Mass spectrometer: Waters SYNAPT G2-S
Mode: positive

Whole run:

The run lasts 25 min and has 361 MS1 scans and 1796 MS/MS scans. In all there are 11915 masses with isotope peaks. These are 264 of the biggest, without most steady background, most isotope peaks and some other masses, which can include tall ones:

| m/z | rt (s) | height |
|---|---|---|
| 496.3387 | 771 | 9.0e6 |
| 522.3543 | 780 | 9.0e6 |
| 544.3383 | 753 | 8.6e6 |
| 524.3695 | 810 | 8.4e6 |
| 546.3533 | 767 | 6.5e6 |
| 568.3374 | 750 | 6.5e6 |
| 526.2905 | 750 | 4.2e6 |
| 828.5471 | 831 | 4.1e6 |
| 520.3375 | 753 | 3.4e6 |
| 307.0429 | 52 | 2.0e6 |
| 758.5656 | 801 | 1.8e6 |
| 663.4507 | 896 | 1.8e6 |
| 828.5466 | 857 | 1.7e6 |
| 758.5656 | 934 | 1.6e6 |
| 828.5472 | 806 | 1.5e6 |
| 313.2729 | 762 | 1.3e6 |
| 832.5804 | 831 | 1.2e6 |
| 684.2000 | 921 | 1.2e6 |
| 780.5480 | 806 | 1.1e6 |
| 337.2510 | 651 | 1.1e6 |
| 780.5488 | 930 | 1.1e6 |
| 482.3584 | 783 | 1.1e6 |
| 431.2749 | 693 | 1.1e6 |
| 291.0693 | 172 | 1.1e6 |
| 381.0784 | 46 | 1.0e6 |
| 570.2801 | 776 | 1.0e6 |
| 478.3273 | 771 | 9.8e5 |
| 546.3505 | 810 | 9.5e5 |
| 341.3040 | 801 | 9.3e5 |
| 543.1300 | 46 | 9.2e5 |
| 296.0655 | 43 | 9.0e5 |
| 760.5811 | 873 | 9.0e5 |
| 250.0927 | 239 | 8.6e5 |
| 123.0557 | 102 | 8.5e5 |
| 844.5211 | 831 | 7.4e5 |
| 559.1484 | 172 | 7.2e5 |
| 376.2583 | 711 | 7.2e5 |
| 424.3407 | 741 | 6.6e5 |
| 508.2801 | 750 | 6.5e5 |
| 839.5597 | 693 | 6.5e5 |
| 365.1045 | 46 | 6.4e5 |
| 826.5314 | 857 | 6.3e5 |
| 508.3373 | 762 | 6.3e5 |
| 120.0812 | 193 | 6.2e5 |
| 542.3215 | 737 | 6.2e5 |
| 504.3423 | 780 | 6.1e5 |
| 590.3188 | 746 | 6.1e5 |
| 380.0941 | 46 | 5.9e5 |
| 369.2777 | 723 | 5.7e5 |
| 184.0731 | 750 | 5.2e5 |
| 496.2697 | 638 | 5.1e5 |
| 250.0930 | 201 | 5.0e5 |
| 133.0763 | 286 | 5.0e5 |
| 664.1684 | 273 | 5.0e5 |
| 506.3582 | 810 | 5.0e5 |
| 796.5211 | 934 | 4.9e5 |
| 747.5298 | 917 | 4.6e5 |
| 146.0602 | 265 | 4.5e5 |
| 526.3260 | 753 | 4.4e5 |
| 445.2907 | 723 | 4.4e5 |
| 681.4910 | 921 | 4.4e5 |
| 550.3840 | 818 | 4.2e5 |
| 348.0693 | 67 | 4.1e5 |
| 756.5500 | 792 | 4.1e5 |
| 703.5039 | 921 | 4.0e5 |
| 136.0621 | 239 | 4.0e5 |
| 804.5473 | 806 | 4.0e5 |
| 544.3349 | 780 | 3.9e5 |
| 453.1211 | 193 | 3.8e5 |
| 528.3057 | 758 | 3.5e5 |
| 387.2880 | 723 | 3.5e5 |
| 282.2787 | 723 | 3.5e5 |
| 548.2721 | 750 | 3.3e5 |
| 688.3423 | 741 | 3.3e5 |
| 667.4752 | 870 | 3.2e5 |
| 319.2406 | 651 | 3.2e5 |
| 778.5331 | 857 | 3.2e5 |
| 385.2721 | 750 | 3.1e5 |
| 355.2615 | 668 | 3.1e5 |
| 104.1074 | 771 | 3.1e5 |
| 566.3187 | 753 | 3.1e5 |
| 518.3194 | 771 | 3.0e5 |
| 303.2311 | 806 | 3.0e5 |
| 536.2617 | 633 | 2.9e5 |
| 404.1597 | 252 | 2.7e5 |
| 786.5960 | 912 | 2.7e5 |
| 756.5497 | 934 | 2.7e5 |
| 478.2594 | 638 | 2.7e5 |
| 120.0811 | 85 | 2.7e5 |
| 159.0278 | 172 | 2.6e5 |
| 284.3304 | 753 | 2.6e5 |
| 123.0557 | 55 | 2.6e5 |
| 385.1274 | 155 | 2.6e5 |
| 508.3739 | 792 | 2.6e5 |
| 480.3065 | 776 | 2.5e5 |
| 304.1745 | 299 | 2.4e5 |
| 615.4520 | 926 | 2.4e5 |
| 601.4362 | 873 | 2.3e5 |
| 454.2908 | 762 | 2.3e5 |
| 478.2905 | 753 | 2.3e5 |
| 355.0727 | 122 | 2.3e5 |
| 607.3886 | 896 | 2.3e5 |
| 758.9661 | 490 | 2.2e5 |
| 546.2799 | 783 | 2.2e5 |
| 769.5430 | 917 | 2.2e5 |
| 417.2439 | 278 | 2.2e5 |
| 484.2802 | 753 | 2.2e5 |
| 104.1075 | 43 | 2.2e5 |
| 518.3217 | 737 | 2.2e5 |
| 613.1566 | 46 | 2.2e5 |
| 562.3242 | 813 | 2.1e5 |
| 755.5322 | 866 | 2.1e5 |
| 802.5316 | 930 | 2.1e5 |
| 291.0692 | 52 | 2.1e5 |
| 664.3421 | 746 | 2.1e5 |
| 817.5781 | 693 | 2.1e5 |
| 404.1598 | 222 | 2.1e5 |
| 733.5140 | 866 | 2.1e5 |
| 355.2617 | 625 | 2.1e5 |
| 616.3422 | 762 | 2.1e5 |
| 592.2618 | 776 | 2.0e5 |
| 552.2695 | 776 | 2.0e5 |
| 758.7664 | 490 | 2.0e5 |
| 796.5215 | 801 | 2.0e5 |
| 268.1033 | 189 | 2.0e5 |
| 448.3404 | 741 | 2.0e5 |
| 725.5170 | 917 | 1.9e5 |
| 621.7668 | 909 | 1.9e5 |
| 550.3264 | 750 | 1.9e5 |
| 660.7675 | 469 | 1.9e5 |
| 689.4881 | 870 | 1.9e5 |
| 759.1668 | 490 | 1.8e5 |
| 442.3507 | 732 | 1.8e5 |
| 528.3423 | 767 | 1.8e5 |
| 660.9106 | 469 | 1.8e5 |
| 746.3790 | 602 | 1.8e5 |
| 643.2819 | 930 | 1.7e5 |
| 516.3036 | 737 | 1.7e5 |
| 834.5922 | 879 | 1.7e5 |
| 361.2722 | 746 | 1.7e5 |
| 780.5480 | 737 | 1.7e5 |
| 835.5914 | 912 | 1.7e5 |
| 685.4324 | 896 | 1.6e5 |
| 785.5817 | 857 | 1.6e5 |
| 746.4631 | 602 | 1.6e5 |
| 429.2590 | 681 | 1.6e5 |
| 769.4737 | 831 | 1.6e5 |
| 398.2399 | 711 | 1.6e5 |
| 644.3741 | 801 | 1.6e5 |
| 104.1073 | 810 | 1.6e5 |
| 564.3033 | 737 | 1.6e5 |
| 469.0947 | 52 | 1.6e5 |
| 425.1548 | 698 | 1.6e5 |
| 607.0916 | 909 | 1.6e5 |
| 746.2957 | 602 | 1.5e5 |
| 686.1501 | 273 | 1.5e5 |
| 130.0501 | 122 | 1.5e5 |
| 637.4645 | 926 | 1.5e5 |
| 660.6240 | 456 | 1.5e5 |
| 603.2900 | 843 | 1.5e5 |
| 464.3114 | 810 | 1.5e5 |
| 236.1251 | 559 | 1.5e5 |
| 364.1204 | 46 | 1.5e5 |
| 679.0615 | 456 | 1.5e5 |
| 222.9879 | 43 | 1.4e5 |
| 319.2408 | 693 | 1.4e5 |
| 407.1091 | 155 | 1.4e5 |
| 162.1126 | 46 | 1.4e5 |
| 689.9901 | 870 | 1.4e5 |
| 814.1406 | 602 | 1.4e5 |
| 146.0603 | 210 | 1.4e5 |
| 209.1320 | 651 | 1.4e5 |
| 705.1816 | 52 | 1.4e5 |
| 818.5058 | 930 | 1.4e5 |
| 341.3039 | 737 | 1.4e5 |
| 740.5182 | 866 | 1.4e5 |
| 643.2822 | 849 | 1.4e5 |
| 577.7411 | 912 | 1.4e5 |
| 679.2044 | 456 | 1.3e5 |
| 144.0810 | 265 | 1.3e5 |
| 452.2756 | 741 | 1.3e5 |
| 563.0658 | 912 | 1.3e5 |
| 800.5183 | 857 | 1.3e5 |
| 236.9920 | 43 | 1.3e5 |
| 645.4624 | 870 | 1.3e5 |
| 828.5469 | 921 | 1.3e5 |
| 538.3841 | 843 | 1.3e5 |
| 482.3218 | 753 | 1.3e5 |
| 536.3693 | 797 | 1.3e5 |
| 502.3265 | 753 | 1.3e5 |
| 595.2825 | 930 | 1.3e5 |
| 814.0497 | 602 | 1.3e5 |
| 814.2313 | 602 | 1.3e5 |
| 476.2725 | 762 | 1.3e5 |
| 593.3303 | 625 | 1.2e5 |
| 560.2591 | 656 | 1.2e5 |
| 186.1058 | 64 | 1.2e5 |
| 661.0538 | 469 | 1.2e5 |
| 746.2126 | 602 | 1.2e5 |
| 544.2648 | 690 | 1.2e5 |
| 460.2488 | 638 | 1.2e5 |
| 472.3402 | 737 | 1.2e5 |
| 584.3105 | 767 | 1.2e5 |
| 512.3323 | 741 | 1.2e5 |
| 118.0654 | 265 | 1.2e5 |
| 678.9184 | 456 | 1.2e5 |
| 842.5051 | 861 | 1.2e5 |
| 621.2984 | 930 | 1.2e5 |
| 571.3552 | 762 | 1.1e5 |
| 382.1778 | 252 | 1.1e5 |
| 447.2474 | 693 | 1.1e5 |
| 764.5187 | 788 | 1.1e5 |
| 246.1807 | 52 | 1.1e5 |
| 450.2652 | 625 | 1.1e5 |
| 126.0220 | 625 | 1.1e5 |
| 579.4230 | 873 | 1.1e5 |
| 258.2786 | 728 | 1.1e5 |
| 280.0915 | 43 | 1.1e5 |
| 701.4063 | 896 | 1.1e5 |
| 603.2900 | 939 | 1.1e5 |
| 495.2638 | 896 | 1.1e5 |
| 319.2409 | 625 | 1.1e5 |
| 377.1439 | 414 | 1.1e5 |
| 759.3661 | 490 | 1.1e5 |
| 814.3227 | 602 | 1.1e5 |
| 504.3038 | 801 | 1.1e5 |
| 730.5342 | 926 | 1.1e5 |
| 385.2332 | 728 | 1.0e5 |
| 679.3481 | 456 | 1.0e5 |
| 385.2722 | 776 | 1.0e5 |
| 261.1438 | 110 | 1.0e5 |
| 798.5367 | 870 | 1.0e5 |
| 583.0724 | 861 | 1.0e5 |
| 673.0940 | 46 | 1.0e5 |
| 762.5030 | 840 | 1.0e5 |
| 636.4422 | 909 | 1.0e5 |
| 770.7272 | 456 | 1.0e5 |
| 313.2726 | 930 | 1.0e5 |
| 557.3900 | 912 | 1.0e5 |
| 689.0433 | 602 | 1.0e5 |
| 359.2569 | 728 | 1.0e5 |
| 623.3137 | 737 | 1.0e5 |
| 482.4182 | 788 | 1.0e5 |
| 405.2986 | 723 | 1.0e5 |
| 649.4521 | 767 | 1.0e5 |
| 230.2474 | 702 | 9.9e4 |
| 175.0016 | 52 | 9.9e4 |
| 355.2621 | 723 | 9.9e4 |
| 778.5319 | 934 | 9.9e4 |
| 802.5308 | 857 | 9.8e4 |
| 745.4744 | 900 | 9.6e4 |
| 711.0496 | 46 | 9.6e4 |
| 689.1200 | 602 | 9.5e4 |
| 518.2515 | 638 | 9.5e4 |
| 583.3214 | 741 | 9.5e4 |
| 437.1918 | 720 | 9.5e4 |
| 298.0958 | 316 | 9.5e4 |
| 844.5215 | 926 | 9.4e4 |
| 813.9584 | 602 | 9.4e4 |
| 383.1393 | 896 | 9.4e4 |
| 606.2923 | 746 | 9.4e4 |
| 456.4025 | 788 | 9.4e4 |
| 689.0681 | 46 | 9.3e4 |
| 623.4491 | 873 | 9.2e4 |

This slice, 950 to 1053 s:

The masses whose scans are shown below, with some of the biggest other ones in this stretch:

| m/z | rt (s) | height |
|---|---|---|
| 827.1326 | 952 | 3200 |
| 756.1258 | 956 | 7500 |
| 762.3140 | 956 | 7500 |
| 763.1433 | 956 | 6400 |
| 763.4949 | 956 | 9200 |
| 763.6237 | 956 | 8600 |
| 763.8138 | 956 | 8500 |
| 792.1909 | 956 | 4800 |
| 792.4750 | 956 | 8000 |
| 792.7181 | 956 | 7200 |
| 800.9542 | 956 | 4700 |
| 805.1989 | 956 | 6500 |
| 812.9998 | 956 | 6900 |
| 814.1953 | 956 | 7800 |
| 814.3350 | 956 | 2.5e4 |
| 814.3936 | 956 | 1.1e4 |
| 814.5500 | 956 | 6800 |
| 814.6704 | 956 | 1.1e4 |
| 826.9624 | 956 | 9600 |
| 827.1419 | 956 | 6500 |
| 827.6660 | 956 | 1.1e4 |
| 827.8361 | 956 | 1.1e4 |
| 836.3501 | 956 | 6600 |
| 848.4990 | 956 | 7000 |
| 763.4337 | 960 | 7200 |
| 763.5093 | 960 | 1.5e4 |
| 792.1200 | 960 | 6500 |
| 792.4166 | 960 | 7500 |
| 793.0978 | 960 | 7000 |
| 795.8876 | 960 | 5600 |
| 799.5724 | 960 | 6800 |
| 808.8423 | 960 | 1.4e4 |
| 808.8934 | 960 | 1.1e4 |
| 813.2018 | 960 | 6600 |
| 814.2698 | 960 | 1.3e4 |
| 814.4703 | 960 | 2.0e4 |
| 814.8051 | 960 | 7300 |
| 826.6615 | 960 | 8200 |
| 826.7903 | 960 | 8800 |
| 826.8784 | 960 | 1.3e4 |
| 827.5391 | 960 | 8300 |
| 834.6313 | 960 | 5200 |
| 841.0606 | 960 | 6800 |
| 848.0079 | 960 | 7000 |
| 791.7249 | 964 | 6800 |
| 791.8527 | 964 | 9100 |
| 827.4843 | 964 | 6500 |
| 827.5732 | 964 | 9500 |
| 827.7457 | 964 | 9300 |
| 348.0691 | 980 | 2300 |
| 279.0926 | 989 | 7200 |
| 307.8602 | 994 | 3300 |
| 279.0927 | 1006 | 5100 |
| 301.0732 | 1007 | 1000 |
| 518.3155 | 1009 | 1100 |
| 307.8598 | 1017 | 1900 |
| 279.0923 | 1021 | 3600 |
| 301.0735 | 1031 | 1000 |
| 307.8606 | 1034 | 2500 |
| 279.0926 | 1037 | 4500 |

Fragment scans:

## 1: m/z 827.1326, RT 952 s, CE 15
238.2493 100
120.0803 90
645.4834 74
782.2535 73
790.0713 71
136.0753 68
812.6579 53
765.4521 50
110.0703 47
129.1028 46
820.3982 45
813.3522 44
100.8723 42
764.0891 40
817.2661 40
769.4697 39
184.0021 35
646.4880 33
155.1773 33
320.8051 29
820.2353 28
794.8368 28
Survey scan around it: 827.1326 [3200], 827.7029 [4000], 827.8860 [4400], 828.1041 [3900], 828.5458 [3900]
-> Fragments with one fitting formula: 129.1028 C6H13N2O+, 120.0803 C8H10N+. Commonly read as 120.0803 (phenylalanine immonium), though other structures fit. No confident formula. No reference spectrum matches. The spectrum may be mixed.

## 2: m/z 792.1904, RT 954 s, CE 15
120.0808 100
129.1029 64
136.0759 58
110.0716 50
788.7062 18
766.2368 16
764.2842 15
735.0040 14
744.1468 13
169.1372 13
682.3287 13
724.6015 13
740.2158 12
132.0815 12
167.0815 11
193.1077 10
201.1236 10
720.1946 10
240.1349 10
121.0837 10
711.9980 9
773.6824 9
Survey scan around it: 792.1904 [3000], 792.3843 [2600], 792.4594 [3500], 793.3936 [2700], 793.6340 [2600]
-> Fragments with one fitting formula: 136.0759 C8H10NO+, 132.0815 C9H10N+, 129.1029 C6H13N2O+, 120.0808 C8H10N+, 110.0716 C5H8N3+. Commonly read as 136.0759 (tyrosine immonium), 120.0808 (phenylalanine immonium), 110.0716 (histidine immonium), though other structures fit. No confident formula. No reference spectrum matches. The spectrum may be mixed.

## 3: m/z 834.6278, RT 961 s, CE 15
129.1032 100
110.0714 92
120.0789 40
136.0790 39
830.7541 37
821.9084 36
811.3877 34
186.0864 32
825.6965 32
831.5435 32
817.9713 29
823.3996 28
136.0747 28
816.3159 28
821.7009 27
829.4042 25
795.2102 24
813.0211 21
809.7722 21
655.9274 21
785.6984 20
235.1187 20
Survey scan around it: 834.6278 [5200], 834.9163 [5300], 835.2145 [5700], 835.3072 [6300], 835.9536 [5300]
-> Fragments with one fitting formula: 129.1032 C6H13N2O+, 110.0714 C5H8N3+. Commonly read as 110.0714 (histidine immonium), though other structures fit. No confident formula. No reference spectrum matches. The spectrum may be mixed.

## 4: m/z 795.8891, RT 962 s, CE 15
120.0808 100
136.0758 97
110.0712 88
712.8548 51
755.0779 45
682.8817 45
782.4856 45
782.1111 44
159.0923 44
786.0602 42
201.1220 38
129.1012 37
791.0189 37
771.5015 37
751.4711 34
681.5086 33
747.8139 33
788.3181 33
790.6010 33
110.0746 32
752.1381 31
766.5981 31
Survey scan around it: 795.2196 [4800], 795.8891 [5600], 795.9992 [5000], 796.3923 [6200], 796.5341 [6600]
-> Fragments with one fitting formula: 159.0923 C10H11N2+, 120.0808 C8H10N+, 110.0712 C5H8N3+. Commonly read as 159.0923 (tryptophan immonium), 120.0808 (phenylalanine immonium), 110.0712 (histidine immonium), though other structures fit. No confident formula. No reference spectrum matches. The spectrum may be mixed.

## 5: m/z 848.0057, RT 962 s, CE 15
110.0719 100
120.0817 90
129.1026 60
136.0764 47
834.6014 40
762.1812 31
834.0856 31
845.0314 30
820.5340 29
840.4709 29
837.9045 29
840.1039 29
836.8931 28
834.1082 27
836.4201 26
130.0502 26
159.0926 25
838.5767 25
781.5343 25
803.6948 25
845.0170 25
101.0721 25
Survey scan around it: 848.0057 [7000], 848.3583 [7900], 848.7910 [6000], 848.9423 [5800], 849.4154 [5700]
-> Fragments with one fitting formula: 159.0926 C10H11N2+, 136.0764 C8H10NO+, 130.0502 C5H8NO3+, 129.1026 C6H13N2O+, 120.0817 C8H10N+. Commonly read as 159.0926 (tryptophan immonium), 136.0764 (tyrosine immonium), 120.0817 (phenylalanine immonium), though other structures fit. No confident formula. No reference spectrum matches. The spectrum may be mixed.

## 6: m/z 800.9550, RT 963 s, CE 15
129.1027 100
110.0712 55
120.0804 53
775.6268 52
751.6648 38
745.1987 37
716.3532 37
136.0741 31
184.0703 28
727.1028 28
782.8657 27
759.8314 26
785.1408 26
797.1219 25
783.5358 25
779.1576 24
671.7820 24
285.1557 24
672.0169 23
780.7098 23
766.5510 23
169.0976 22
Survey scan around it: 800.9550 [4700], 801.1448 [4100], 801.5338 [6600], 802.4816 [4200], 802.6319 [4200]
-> Fragments with one fitting formula: 169.0976 C8H13N2O2+, 129.1027 C6H13N2O+, 120.0804 C8H10N+, 110.0712 C5H8N3+. Commonly read as 120.0804 (phenylalanine immonium), 110.0712 (histidine immonium), though other structures fit. No confident formula. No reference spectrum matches. The spectrum may be mixed.

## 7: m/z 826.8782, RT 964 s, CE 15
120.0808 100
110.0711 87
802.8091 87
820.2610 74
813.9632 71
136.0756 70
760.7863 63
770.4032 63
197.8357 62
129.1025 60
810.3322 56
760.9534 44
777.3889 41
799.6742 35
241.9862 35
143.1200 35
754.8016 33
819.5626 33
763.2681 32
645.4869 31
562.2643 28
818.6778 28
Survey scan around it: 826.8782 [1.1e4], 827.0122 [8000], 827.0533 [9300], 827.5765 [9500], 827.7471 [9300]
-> Fragments with one fitting formula: 129.1025 C6H13N2O+, 120.0808 C8H10N+, 110.0711 C5H8N3+. Commonly read as 120.0808 (phenylalanine immonium), 110.0711 (histidine immonium), though other structures fit. No confident formula. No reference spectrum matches. The spectrum may be mixed.

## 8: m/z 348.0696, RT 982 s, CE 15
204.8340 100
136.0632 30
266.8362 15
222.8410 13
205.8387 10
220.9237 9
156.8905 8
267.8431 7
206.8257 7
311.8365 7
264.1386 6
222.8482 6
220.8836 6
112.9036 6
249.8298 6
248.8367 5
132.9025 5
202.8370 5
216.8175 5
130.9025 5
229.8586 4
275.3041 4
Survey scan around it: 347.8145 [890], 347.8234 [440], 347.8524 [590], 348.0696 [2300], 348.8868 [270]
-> Ion formula probably C10H15N5O7P+. A better scan would help confirm this. Some main peaks are unassigned, so the spectrum may be mixed. The spectrum may be mixed.

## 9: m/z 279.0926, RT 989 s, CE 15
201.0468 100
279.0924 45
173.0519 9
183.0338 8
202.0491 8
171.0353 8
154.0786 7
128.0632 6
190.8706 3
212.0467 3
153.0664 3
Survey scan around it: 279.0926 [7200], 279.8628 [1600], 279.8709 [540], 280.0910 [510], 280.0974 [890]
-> [M+H]+ of C18H15OP, probably Triphenylphosphine oxide, O=P(c1ccccc1)(c1ccccc1)c1ccccc1. A better scan would help confirm this.
Possible structures for C18H15OP [M+H]+ (probability): Triphenylphosphine oxide, O=P(c1ccccc1)(c1ccccc1)c1ccccc1: 78% | something else: 22%
Peak assignments: 279.0924 = precursor | 201.0468 = C12H10OP+

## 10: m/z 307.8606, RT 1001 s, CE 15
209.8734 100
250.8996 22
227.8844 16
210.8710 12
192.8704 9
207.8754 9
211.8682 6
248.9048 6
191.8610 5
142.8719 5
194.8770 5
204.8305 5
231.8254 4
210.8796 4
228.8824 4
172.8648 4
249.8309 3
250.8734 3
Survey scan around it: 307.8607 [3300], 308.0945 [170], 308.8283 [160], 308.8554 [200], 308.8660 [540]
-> Reads as inorganic or metal-containing ion.

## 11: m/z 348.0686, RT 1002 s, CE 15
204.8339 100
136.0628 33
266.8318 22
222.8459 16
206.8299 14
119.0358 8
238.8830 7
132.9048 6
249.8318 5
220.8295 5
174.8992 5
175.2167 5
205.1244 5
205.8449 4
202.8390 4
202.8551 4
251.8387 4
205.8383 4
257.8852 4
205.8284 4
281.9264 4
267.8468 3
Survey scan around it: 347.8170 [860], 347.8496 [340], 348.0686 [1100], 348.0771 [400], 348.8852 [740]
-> Ion formula probably C10H15N5O7P+. Some main peaks are unassigned, so the spectrum may be mixed. The spectrum may be mixed.

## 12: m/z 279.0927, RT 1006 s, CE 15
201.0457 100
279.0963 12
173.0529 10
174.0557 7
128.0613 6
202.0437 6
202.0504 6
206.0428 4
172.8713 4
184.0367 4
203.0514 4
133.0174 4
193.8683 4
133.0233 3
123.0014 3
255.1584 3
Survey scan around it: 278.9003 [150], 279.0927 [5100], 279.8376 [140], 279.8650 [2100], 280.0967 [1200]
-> Tentatively Triphenylphosphine oxide, O=P(c1ccccc1)(c1ccccc1)c1ccccc1 (C18H15OP, [M+H]+).

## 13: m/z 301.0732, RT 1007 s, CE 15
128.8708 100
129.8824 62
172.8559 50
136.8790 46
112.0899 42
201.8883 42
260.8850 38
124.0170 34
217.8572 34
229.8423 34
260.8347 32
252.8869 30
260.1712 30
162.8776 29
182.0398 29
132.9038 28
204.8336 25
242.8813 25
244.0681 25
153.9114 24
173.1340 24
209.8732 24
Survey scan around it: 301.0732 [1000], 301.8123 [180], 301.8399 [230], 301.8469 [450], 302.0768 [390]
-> Ion formula C18H15NaOP+; adduct and structure open. This ion alone may not settle the call. Some main peaks are unassigned, so the spectrum may be mixed.

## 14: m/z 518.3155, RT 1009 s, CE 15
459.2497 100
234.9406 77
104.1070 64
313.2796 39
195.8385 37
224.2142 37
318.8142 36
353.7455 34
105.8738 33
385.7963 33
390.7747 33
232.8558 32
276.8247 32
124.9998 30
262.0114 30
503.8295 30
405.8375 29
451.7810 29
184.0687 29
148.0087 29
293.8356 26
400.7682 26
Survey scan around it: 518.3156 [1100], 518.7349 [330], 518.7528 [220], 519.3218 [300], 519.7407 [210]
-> Ion formula probably C22H48NO12+. This spectrum alone may not be enough to confirm it. Some main peaks are unassigned, so the spectrum may be mixed. The spectrum may be mixed.

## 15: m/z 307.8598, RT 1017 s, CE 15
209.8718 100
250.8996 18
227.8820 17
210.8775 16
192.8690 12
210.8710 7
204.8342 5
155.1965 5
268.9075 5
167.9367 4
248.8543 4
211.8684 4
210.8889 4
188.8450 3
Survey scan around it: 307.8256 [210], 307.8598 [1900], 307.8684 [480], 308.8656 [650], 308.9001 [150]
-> Reads as inorganic or metal-containing ion.

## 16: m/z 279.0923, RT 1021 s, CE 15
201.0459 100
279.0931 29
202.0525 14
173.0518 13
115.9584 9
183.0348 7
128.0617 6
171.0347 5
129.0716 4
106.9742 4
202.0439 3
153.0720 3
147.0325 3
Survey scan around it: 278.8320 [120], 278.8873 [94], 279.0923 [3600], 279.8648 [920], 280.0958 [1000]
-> C18H16OP+; most likely C18H15OP as [M+H]+. No structure assigned. Likely class: Benzene and substituted derivatives. A better scan would help confirm this.
Possible structures for C18H15OP [M+H]+ (probability): Triphenylphosphine oxide, O=P(c1ccccc1)(c1ccccc1)c1ccccc1: 10% | something else: 90%
Peak assignments: 279.0931 = precursor | 201.0459 = C12H10OP+

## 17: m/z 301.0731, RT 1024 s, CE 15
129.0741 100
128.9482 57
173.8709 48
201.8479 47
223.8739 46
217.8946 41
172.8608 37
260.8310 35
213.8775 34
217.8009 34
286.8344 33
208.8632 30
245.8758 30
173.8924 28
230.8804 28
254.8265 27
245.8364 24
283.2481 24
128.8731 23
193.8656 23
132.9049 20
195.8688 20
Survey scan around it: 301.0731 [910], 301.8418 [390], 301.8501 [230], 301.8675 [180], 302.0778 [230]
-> Ion formula probably C18H15NaOP+. This ion alone may not settle the call. Some main peaks are unassigned, so the spectrum may be mixed. The spectrum may be mixed.

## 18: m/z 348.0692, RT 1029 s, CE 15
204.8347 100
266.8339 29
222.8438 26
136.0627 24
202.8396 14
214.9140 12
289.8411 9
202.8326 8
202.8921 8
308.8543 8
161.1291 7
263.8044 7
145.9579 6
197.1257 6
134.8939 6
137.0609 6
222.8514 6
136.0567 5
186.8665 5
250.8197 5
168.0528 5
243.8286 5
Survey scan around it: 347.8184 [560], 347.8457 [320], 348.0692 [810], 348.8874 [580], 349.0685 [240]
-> Ion formula probably C10H15N5O7P+. This spectrum alone may not be enough to confirm it. Some main peaks are unassigned, so the spectrum may be mixed. The spectrum may be mixed.

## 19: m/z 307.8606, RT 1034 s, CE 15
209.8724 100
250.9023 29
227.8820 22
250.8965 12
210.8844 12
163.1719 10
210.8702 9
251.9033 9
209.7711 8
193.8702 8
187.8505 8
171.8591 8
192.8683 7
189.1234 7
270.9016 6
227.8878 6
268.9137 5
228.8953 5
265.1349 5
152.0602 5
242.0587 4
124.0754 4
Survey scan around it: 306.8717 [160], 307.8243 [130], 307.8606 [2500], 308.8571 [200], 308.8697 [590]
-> Reads as inorganic or metal-containing ion. A better scan would help confirm this.

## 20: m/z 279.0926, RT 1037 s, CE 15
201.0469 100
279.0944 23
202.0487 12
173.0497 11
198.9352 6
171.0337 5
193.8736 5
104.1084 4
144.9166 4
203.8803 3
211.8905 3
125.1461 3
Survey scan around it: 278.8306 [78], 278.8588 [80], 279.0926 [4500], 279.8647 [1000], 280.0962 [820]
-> Tentatively Triphenylphosphine oxide, O=P(c1ccccc1)(c1ccccc1)c1ccccc1 (C18H15OP, [M+H]+). Likely class: Benzene and substituted derivatives. A better scan would help confirm this.
Possible structures for C18H15OP [M+H]+ (probability): Triphenylphosphine oxide, O=P(c1ccccc1)(c1ccccc1)c1ccccc1: 54% | something else: 46%
Peak assignments: 279.0944 = precursor | 201.0469 = C12H10OP+

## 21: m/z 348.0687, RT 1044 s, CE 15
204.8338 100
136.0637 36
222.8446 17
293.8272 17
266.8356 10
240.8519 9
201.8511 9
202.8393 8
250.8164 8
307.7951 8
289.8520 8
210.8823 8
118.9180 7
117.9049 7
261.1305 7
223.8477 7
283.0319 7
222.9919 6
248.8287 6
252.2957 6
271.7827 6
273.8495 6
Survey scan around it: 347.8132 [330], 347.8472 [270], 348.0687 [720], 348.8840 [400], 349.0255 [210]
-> Ion formula probably C10H15N5O7P+. Some main peaks are unassigned, so the spectrum may be mixed. The spectrum may be mixed.

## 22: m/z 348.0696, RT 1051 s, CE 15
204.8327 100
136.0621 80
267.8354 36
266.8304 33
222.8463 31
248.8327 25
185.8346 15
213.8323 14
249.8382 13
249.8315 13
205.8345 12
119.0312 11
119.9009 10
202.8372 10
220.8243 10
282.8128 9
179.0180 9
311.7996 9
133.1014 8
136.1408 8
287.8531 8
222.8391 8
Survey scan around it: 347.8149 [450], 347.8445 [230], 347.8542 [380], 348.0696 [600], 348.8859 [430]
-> Fragments with one fitting formula: 136.0621 C5H6N5+, 133.1014 C10H13+. Commonly read as 136.0621 (protonated adenine), though other structures fit. No confident formula. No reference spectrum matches. The spectrum may be mixed.

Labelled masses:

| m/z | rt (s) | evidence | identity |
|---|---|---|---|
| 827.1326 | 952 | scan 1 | unassigned |
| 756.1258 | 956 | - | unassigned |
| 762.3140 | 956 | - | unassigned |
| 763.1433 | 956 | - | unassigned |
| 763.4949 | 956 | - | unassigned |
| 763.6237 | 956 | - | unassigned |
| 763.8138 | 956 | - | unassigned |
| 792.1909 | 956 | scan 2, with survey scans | probably an isotope peak of 791.8527 |
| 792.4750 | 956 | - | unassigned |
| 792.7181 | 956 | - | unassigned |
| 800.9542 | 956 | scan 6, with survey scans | probably an isotope peak of 800.6066 |
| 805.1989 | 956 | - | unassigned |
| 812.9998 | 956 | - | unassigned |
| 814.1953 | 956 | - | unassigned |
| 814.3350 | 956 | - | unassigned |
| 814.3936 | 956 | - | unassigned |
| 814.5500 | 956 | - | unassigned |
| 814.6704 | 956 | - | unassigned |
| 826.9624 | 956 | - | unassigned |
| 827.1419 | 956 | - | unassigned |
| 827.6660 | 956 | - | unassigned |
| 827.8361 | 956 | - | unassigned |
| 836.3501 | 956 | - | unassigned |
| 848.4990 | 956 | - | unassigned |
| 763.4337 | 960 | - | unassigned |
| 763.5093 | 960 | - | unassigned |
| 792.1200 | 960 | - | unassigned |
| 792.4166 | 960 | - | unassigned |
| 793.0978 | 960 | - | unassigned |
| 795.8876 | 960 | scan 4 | unassigned |
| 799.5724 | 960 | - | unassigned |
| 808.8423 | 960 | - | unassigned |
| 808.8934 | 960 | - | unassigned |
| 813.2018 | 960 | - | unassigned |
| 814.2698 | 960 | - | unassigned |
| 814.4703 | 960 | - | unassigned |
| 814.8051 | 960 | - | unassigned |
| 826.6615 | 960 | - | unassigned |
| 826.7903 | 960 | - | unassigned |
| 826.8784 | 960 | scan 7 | unassigned |
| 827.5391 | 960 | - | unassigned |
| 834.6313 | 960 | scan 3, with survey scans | probably an isotope peak of 834.2994 |
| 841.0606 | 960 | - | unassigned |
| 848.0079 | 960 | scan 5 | unassigned |
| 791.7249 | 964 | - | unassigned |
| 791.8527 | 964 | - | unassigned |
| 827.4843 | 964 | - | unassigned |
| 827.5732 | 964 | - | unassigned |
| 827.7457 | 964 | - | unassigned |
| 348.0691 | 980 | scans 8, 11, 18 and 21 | tentatively C10H15N5O7P+ (the spectrum may be mixed) |
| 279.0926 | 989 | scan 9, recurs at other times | likely Triphenylphosphine oxide, C18H15OP [M+H]+, usually a lab contaminant (perhaps background, or a peak's tail) |
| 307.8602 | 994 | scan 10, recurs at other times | probably an inorganic or metal-containing ion (perhaps background, or a peak's tail) |
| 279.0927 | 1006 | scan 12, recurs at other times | tentatively Triphenylphosphine oxide, C18H15OP [M+H]+, usually a lab contaminant (perhaps background, or a peak's tail) |
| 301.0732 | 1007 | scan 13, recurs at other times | probably C18H15NaOP+ (the spectrum may be mixed) (perhaps background, or a peak's tail) |
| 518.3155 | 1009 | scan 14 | tentatively C22H48NO12+ (the spectrum may be mixed) |
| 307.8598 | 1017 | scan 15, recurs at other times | probably an inorganic or metal-containing ion (perhaps background, or a peak's tail) |
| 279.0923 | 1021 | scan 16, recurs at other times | probably C18H15OP [M+H]+ (perhaps background, or a peak's tail) |
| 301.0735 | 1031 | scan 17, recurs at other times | tentatively C18H15NaOP+ (the spectrum may be mixed) (perhaps background, or a peak's tail) |
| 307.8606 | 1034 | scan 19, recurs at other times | probably an inorganic or metal-containing ion (perhaps background, or a peak's tail) |
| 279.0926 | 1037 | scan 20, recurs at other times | tentatively Triphenylphosphine oxide, C18H15OP [M+H]+, usually a lab contaminant (perhaps background, or a peak's tail) |